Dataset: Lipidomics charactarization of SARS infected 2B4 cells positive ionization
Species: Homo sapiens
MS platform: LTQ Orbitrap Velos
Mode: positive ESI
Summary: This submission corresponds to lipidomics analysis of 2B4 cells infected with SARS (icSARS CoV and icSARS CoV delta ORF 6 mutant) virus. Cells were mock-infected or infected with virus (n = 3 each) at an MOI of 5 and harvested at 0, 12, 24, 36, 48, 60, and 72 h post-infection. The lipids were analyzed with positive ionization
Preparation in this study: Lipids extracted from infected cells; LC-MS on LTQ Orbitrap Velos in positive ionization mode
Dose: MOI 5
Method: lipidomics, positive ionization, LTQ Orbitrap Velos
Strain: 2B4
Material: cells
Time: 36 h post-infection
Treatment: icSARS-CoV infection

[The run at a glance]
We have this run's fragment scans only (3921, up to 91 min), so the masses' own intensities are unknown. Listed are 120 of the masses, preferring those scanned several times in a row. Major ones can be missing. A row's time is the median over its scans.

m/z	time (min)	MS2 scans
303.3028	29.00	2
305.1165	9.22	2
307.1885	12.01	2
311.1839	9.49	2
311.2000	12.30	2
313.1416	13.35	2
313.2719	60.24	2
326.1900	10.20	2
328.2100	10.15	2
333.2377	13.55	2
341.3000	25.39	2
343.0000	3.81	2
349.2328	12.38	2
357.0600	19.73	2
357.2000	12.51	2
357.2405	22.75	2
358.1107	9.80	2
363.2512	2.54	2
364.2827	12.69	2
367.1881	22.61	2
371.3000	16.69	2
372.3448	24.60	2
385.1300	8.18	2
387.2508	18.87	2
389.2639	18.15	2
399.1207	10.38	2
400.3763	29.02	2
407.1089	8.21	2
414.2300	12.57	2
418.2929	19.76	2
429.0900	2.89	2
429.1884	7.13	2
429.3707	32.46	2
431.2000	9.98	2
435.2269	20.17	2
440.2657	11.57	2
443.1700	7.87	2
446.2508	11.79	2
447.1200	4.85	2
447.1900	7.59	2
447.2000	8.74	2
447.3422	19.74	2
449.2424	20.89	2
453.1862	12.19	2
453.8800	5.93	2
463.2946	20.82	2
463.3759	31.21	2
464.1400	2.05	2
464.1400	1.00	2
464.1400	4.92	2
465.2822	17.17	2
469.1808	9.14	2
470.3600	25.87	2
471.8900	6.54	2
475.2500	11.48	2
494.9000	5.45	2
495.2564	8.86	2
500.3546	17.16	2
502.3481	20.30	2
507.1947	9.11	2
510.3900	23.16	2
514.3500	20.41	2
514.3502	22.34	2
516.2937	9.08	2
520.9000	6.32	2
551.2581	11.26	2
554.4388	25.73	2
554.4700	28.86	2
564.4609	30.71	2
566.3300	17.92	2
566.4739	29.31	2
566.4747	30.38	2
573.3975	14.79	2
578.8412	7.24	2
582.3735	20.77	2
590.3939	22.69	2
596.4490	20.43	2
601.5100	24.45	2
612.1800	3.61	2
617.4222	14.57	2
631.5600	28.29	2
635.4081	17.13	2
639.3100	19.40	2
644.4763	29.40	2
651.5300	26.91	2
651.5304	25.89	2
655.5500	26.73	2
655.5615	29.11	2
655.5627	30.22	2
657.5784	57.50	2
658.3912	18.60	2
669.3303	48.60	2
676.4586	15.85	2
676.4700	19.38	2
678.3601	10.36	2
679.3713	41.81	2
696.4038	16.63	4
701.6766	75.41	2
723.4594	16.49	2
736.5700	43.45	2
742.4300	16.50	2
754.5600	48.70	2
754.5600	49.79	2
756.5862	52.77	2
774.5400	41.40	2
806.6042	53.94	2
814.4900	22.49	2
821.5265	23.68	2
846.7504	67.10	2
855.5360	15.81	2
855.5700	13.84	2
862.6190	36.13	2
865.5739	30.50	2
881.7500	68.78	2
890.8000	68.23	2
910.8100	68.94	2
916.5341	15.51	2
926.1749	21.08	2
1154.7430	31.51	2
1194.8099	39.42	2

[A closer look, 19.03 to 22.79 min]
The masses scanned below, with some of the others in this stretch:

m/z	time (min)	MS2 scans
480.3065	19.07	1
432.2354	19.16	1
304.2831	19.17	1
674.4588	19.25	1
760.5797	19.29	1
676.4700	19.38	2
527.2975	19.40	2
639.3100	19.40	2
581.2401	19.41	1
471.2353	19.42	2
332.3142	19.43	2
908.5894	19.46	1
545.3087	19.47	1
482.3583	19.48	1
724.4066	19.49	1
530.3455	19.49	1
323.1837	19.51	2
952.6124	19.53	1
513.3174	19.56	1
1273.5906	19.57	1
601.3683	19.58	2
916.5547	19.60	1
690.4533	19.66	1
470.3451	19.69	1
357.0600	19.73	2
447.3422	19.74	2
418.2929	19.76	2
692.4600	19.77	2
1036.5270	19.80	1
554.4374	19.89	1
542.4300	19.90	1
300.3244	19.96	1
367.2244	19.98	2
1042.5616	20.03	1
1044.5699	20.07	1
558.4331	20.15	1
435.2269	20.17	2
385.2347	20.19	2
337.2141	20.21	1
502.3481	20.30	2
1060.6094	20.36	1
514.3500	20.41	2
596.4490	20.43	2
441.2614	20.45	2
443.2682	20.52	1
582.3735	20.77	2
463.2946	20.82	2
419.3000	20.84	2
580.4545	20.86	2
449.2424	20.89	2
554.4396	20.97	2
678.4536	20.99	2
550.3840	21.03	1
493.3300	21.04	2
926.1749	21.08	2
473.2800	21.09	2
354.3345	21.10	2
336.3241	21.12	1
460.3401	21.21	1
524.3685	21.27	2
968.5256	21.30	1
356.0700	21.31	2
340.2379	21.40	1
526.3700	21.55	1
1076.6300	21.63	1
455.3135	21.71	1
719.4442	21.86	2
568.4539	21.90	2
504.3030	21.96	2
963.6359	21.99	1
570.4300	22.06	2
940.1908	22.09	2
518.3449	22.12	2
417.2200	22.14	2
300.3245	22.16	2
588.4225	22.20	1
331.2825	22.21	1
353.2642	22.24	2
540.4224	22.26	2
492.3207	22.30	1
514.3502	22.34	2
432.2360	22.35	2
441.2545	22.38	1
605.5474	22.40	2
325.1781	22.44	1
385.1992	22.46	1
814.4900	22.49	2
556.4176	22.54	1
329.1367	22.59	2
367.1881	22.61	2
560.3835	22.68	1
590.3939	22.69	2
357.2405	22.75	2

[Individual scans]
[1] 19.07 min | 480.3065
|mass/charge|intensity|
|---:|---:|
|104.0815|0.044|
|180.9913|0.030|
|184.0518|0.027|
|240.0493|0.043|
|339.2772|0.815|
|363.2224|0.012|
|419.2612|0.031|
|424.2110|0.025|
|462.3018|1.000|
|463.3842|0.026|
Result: Best ion formula, uncertain: C23H47NO7P+. A better scan would help confirm this.

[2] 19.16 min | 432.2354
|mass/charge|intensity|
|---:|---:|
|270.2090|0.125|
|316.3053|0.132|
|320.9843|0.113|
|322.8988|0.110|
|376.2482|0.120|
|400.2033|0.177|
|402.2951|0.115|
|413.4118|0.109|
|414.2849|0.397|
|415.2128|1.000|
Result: Best ion formula, uncertain: C24H34NO6+. A better scan would help confirm this.

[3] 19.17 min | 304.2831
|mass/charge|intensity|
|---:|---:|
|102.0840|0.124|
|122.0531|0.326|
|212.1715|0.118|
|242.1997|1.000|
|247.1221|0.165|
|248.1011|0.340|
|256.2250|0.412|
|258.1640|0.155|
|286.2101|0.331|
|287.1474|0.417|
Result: Best ion formula, uncertain: C17H38NO3+. Much of the strong signal is not assigned to this ion.

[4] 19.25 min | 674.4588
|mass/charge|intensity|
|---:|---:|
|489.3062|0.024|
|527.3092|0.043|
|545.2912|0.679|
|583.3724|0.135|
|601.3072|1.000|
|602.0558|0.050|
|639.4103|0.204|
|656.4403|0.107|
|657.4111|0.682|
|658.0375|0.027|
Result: Best ion formula, uncertain: C39H64NO8+. A better scan would help confirm this. Much of the strong signal is not assigned to this ion.

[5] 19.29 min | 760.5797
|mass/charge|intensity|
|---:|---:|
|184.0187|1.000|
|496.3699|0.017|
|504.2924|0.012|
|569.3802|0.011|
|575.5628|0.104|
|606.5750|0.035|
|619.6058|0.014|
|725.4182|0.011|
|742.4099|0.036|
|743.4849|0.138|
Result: Best ion formula, uncertain: C42H83NO8P+. A better scan would help confirm this. Much of the strong signal is not assigned to this ion.

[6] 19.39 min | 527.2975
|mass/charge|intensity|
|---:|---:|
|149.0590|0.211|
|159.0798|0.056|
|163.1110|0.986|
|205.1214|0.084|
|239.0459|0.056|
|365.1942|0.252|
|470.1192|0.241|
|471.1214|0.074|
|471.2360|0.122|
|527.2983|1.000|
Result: C31H43O7+; most likely C31H42O7 as [M+H]+. No structure assigned. Estimated probability 0.84.
Peak assignments:
- 149.0590 C9H9O2+
- 159.0798 C11H11O+
- 163.1110 C11H15O+
- 205.1214 C13H17O2+
- 365.1942 C20H29O6+
- 471.2360 C27H35O7+
- 527.2983 precursor
Chance of each structure:
- 0.17 CC(C)(C)c1cc(CCC(=O)OCC2(COC(=O)CCc3ccc(O)c(C(C)(C)C)c3)COC2)ccc1O as [M+H]+ (in silico)
- 0.10 CC(C)(C)c1cc(CCC(=O)OCC(CO)(CO)COC(=O)CCc2ccc(O)c(C(C)(C)C)c2)ccc1O as [M+H-H2O]+
- 0.73 other

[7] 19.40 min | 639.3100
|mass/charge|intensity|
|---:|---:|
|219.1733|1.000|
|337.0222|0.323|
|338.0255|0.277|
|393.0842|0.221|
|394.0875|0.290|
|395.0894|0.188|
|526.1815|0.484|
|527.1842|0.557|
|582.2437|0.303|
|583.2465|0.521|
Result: Mass differences fit C4H8 to 583.2465.

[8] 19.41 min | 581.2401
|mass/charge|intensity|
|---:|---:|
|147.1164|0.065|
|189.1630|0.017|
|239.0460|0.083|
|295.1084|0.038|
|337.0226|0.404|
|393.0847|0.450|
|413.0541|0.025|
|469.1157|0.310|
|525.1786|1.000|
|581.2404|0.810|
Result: Mass differences fit C4H8 to 525.1786. Small ions: 147.1164 C11H15+.

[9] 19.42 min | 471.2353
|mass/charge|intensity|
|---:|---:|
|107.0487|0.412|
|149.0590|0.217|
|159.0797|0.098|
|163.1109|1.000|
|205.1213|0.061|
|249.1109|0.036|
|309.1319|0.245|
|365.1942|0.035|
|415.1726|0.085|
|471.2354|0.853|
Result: C27H35O7+; most likely C27H34O7 as [M+H]+. No structure assigned. Estimated probability 0.76.
Peak assignments:
- 107.0487 C7H7O+
- 149.0590 C9H9O2+
- 159.0797 C11H11O+
- 163.1109 C11H15O+
- 205.1213 C13H17O2+
- 309.1319 C16H21O6+
- 415.1726 C23H27O7+
- 471.2354 precursor
Chance of each structure for C27H34O7 [M+H]+:
- 0.17 CC(C)(C)c1cc(CCC(=O)OCC2(COC(=O)CCc3ccc(O)cc3)COC2)ccc1O (in silico)
- 0.83 other

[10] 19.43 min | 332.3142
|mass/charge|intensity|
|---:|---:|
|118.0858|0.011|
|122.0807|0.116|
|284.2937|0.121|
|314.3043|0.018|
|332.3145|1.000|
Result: Best ion formula, uncertain: C19H42NO3+. Estimated probability 0.62.
Peak assignments:
- 118.0858 C5H12NO2+
- 122.0807 C4H12NO3+
- 284.2937 C18H38NO+
- 314.3043 C19H40NO2+
- 332.3145 precursor

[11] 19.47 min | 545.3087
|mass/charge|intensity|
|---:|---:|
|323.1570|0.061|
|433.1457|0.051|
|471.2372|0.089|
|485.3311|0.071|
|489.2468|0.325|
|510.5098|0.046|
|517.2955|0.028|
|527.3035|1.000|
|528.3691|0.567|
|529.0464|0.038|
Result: Best ion formula, uncertain: C31H45O8+. This ion alone may not settle the call.

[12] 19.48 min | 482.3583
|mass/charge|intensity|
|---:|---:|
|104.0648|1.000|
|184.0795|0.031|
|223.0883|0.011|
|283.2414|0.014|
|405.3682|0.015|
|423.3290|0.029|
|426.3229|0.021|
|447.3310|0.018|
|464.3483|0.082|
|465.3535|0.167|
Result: Best ion formula, uncertain: C24H53NO6P+. Much of the strong signal is not assigned to this ion.

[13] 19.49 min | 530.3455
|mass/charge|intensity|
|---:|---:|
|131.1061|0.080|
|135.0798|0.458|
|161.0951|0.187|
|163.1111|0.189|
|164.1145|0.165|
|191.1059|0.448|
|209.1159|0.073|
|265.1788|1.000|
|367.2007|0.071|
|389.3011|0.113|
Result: Small ions: 163.1111 C11H15O+, 135.0798 C9H11O+, 131.1061 C7H15O2+.

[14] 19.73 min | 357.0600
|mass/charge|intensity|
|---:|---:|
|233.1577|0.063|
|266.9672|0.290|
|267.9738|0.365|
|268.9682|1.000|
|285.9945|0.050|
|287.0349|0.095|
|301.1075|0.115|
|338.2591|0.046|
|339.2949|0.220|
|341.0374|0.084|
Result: Reads as inorganic or metal-containing ion. Estimated probability 0.80.

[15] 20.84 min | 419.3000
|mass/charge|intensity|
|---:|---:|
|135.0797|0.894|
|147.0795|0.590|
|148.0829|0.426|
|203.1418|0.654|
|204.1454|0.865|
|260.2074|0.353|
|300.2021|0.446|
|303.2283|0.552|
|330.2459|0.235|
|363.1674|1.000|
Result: Small ions: 135.0797 C9H11O+.

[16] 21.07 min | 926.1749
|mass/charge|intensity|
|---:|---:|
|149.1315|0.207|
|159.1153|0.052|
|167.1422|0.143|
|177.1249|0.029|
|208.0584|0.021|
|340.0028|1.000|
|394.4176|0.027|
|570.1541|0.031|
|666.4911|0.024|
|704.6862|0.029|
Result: Small ions: 167.1422 C11H19O+, 149.1315 C11H17+.

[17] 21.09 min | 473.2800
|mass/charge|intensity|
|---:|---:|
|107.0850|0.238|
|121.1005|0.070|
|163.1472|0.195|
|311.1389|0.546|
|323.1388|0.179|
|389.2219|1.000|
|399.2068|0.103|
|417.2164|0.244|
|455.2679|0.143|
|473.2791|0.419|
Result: Tentative formulas, best first: C28H42O4P+ 0.86. If right, neutral C28H41O4P, [M+H]+. Assuming C28H42O4P+: peaks explained: 455.2679 C28H40O3P+, 417.2164 C24H34O4P+, 399.2068 C24H32O3P+, 389.2219 C23H34O3P+, 323.1388 C17H24O4P+, 311.1389 C16H24O4P+, 163.1472 C12H19+, 121.1005 C9H13+, 107.0850 C8H11+.

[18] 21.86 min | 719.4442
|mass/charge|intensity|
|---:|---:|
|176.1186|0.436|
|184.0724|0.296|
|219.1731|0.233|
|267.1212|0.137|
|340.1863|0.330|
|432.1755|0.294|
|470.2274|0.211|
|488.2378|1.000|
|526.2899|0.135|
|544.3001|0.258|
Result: Tentative formulas, best first: C39H63N2O10+ 0.11.

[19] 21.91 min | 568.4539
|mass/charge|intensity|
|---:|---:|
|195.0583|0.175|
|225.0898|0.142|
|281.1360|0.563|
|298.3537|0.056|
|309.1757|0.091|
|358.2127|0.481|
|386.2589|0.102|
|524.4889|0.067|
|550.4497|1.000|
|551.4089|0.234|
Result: Best ion formula, uncertain: C33H62NO6+.

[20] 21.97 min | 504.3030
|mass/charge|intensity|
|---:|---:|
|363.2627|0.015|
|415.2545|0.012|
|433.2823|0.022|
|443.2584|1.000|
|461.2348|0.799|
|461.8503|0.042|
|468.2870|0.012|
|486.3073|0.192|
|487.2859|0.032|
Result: Best ion formula, uncertain: C23H48NNaO7P+. A better scan would help confirm this. Much of the strong signal is not assigned to this ion.

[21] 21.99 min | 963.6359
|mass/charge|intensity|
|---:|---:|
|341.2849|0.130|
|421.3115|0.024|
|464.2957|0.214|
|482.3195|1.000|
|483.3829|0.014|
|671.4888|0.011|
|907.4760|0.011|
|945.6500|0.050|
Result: The ion is C46H97N2O14P2+. A better scan would help confirm this. Estimated probability 0.93.

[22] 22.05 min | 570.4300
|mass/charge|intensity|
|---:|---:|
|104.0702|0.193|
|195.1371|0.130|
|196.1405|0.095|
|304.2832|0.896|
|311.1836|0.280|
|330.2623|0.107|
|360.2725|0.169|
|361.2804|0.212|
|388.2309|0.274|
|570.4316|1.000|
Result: Small ions: 104.0702 C4H10NO2+.

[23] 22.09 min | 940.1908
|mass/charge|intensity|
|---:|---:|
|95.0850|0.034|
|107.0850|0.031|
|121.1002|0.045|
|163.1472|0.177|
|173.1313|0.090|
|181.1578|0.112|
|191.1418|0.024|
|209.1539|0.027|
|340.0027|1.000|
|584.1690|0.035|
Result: Small ions: 173.1313 C13H17+, 163.1472 C12H19+.

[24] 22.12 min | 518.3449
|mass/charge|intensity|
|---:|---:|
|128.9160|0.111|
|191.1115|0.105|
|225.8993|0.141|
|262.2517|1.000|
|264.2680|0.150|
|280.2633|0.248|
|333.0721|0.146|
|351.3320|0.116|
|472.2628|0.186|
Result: Tentative formulas, best first: C30H48NO6+ 0.45.

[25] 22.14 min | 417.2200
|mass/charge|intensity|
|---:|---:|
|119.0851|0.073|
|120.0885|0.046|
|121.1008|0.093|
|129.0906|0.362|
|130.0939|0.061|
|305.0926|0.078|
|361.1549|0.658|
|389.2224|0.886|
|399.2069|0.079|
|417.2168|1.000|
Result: Small ions: 129.0906 C7H13O2+, 121.1008 C9H13+, 119.0851 C9H11+.

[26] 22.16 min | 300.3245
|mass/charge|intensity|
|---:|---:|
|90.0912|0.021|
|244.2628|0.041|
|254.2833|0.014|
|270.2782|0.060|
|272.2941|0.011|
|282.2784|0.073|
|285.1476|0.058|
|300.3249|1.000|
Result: Best ion formula, uncertain: C19H42NO+. A better scan would help confirm this. Estimated probability 0.88.
Peak assignments:
- 90.0912 C4H12NO+
- 244.2628 C15H34NO+
- 254.2833 C17H36N+
- 270.2782 C17H36NO+
- 272.2941 C17H38NO+
- 300.3249 precursor

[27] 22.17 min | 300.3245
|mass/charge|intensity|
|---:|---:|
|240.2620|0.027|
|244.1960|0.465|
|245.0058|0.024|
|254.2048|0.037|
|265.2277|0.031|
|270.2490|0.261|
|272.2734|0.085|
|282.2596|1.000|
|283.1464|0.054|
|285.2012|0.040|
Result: The ion is C19H42NO+. A better scan would help confirm this. Much of the strong signal is not assigned to this ion.

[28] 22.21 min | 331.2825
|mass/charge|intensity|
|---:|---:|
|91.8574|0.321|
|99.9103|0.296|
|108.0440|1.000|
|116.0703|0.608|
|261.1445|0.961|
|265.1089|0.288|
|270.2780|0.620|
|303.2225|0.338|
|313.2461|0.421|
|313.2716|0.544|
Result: Best ion formula, uncertain: C19H39O4+.

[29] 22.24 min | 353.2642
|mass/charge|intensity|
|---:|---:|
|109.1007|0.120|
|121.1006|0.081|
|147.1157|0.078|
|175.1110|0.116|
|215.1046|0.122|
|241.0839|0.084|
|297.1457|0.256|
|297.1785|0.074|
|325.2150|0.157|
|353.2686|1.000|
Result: Small ions: 147.1157 C11H15+, 121.1006 C9H13+, 109.1007 C8H13+.

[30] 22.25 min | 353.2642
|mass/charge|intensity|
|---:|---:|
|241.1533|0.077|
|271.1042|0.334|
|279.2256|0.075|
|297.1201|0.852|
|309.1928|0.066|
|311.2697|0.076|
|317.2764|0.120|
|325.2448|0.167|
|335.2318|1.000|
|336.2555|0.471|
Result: Best ion formula, uncertain: C19H38NaO4+. This ion alone may not settle the call. Much of the strong signal is not assigned to this ion.

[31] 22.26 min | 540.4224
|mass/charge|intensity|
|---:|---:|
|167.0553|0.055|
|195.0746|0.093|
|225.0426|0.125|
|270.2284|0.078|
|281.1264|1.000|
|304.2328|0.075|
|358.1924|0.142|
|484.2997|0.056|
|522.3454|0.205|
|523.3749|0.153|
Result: Best ion formula, uncertain: C31H58NO6+. A better scan would help confirm this.

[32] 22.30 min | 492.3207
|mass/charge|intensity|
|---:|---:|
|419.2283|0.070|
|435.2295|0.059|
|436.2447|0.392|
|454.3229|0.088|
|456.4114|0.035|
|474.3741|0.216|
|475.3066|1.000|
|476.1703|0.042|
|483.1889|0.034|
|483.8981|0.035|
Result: Best ion formula, uncertain: C28H47NO4P+. This ion alone may not settle the call. Much of the strong signal is not assigned to this ion.

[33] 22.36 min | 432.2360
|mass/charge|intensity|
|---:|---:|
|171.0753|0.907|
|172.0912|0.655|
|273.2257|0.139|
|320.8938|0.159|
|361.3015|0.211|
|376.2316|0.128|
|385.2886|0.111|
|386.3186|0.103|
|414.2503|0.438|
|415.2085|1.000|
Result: Best ion formula, uncertain: C24H34NO6+. Much of the strong signal is not assigned to this ion.

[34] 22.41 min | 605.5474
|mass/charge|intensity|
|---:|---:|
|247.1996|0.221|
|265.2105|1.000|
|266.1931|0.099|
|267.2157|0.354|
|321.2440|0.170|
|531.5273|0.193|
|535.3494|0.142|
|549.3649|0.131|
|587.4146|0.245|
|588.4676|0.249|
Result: The ion is C39H73O4+. A better scan would help confirm this.

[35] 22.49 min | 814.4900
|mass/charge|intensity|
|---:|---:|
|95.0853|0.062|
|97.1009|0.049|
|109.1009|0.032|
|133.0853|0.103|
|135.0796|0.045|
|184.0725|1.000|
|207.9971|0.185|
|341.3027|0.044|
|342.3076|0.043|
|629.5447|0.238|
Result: Small ions: 133.0853 C6H13O3+, 95.0853 C7H11+.

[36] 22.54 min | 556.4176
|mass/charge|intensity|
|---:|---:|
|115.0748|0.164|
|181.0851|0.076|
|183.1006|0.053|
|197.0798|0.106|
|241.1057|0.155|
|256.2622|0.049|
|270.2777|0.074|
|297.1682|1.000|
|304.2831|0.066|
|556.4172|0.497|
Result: Best ion formula, uncertain: C31H58NO7+. Estimated probability 0.64.
Peak assignments:
- 115.0748 C6H11O2+
- 181.0851 C10H13O3+
- 183.1006 C10H15O3+
- 197.0798 C10H13O4+
- 241.1057 C12H17O5+
- 256.2622 C16H34NO+
- 270.2777 C17H36NO+
- 297.1682 C16H25O5+
- 304.2831 C17H38NO3+
- 556.4172 precursor

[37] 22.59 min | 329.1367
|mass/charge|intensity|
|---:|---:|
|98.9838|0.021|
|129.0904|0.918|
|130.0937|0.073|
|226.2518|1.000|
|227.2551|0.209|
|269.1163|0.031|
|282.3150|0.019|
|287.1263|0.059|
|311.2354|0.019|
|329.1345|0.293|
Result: Best ion formula, uncertain: C19H21O5+. A better scan would help confirm this.

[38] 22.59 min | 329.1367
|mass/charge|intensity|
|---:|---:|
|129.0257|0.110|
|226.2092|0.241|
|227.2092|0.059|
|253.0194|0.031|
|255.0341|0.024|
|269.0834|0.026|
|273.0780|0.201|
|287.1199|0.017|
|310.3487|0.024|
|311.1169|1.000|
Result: Best ion formula, uncertain: C19H21O5+. A better scan would help confirm this. Much of the strong signal is not assigned to this ion.

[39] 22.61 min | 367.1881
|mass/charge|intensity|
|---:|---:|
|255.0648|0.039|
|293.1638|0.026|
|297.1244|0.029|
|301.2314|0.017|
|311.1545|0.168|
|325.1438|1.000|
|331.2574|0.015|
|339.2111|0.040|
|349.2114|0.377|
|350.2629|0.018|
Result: Best ion formula, uncertain: C23H27O4+. A better scan would help confirm this.

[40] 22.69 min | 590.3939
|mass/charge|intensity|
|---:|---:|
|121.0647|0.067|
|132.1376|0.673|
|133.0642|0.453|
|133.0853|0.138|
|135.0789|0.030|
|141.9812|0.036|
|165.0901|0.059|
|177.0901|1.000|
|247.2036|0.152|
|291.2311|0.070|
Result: Tentative formulas, best first: C34H57NO5P+ 0.36. Small ions: 133.0853 C6H13O3+, 132.1376 C7H18NO+, 121.0647 C8H9O+.

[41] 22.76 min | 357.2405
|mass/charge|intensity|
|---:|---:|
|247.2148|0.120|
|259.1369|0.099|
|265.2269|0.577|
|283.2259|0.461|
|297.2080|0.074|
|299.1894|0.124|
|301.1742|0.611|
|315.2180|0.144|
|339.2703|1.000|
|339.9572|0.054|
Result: The ion is C23H33O3+. A better scan would help confirm this. Much of the strong signal is not assigned to this ion.

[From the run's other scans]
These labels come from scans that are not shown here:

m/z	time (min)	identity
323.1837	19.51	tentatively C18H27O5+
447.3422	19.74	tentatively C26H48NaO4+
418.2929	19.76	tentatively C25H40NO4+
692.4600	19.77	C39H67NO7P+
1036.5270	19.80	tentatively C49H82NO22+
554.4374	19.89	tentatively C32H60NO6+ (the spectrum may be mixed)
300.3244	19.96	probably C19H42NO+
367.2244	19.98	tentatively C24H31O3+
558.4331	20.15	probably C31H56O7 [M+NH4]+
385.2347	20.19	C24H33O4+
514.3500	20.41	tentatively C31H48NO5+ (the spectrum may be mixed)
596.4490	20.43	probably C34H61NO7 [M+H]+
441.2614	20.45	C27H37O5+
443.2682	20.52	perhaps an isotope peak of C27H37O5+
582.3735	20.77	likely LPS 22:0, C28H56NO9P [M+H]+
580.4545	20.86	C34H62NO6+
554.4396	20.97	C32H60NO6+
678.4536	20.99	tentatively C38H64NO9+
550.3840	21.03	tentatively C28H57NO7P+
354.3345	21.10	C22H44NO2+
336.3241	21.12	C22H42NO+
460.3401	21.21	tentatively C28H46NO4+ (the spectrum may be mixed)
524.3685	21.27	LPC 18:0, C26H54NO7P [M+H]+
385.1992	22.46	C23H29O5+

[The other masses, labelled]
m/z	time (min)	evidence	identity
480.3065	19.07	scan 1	tentatively C23H47NO7P+
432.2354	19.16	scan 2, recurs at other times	tentatively C24H34NO6+ (perhaps background, or a peak's tail)
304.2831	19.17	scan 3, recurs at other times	tentatively C17H38NO3+ (the spectrum may be mixed) (perhaps background, or a peak's tail)
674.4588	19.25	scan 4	tentatively C39H64NO8+ (the spectrum may be mixed)
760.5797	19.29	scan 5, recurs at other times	tentatively C42H83NO8P+ (the spectrum may be mixed) (perhaps background, or a peak's tail)
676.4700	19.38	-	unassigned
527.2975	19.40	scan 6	probably C31H42O7 [M+H]+
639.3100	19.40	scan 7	unassigned
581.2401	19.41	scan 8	unassigned
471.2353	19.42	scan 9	probably C27H34O7 [M+H]+
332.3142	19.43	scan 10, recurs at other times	tentatively C19H42NO3+ (perhaps background, or a peak's tail)
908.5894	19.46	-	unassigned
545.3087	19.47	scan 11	tentatively C31H45O8+
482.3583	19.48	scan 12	tentatively C24H53NO6P+ (the spectrum may be mixed)
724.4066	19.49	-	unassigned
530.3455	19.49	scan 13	unassigned
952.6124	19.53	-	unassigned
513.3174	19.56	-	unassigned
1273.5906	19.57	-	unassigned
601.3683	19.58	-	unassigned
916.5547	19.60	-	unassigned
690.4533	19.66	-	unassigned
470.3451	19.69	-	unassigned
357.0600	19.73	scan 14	probably an inorganic or metal-containing ion
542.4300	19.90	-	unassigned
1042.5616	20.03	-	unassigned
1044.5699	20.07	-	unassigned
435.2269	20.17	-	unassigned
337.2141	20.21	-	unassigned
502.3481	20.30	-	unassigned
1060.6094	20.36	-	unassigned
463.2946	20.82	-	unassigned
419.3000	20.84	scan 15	unassigned
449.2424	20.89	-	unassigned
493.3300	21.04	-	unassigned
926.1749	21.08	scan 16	unassigned
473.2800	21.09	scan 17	unassigned
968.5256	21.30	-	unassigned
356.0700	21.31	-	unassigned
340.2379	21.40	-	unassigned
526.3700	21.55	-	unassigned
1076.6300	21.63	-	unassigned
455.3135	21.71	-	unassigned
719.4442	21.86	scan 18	unassigned
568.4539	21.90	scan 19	tentatively C33H62NO6+
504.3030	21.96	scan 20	tentatively C23H48NNaO7P+ (the spectrum may be mixed)
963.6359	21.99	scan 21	probably C46H97N2O14P2+
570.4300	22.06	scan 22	unassigned
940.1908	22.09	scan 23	unassigned
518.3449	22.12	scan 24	unassigned
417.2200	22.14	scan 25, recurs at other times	unassigned (perhaps background, or a peak's tail)
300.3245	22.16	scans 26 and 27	tentatively C19H42NO+
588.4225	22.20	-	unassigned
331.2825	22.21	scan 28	tentatively C19H39O4+
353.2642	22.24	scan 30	tentatively C19H38NaO4+ (the spectrum may be mixed)
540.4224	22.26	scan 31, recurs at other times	tentatively C31H58NO6+ (perhaps background, or a peak's tail)
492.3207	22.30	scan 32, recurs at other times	tentatively C28H47NO4P+ (the spectrum may be mixed) (perhaps background, or a peak's tail)
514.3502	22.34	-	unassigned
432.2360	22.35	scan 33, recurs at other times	tentatively C24H34NO6+ (the spectrum may be mixed) (perhaps background, or a peak's tail)
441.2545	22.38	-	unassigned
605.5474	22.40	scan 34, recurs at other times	probably C39H73O4+ (perhaps background, or a peak's tail)
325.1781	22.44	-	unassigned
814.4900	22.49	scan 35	unassigned
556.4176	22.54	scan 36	tentatively C31H58NO7+
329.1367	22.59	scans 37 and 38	tentatively C19H21O5+
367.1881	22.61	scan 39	tentatively C23H27O4+
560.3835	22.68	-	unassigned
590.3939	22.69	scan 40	unassigned
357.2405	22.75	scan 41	probably C23H33O3+ (the spectrum may be mixed)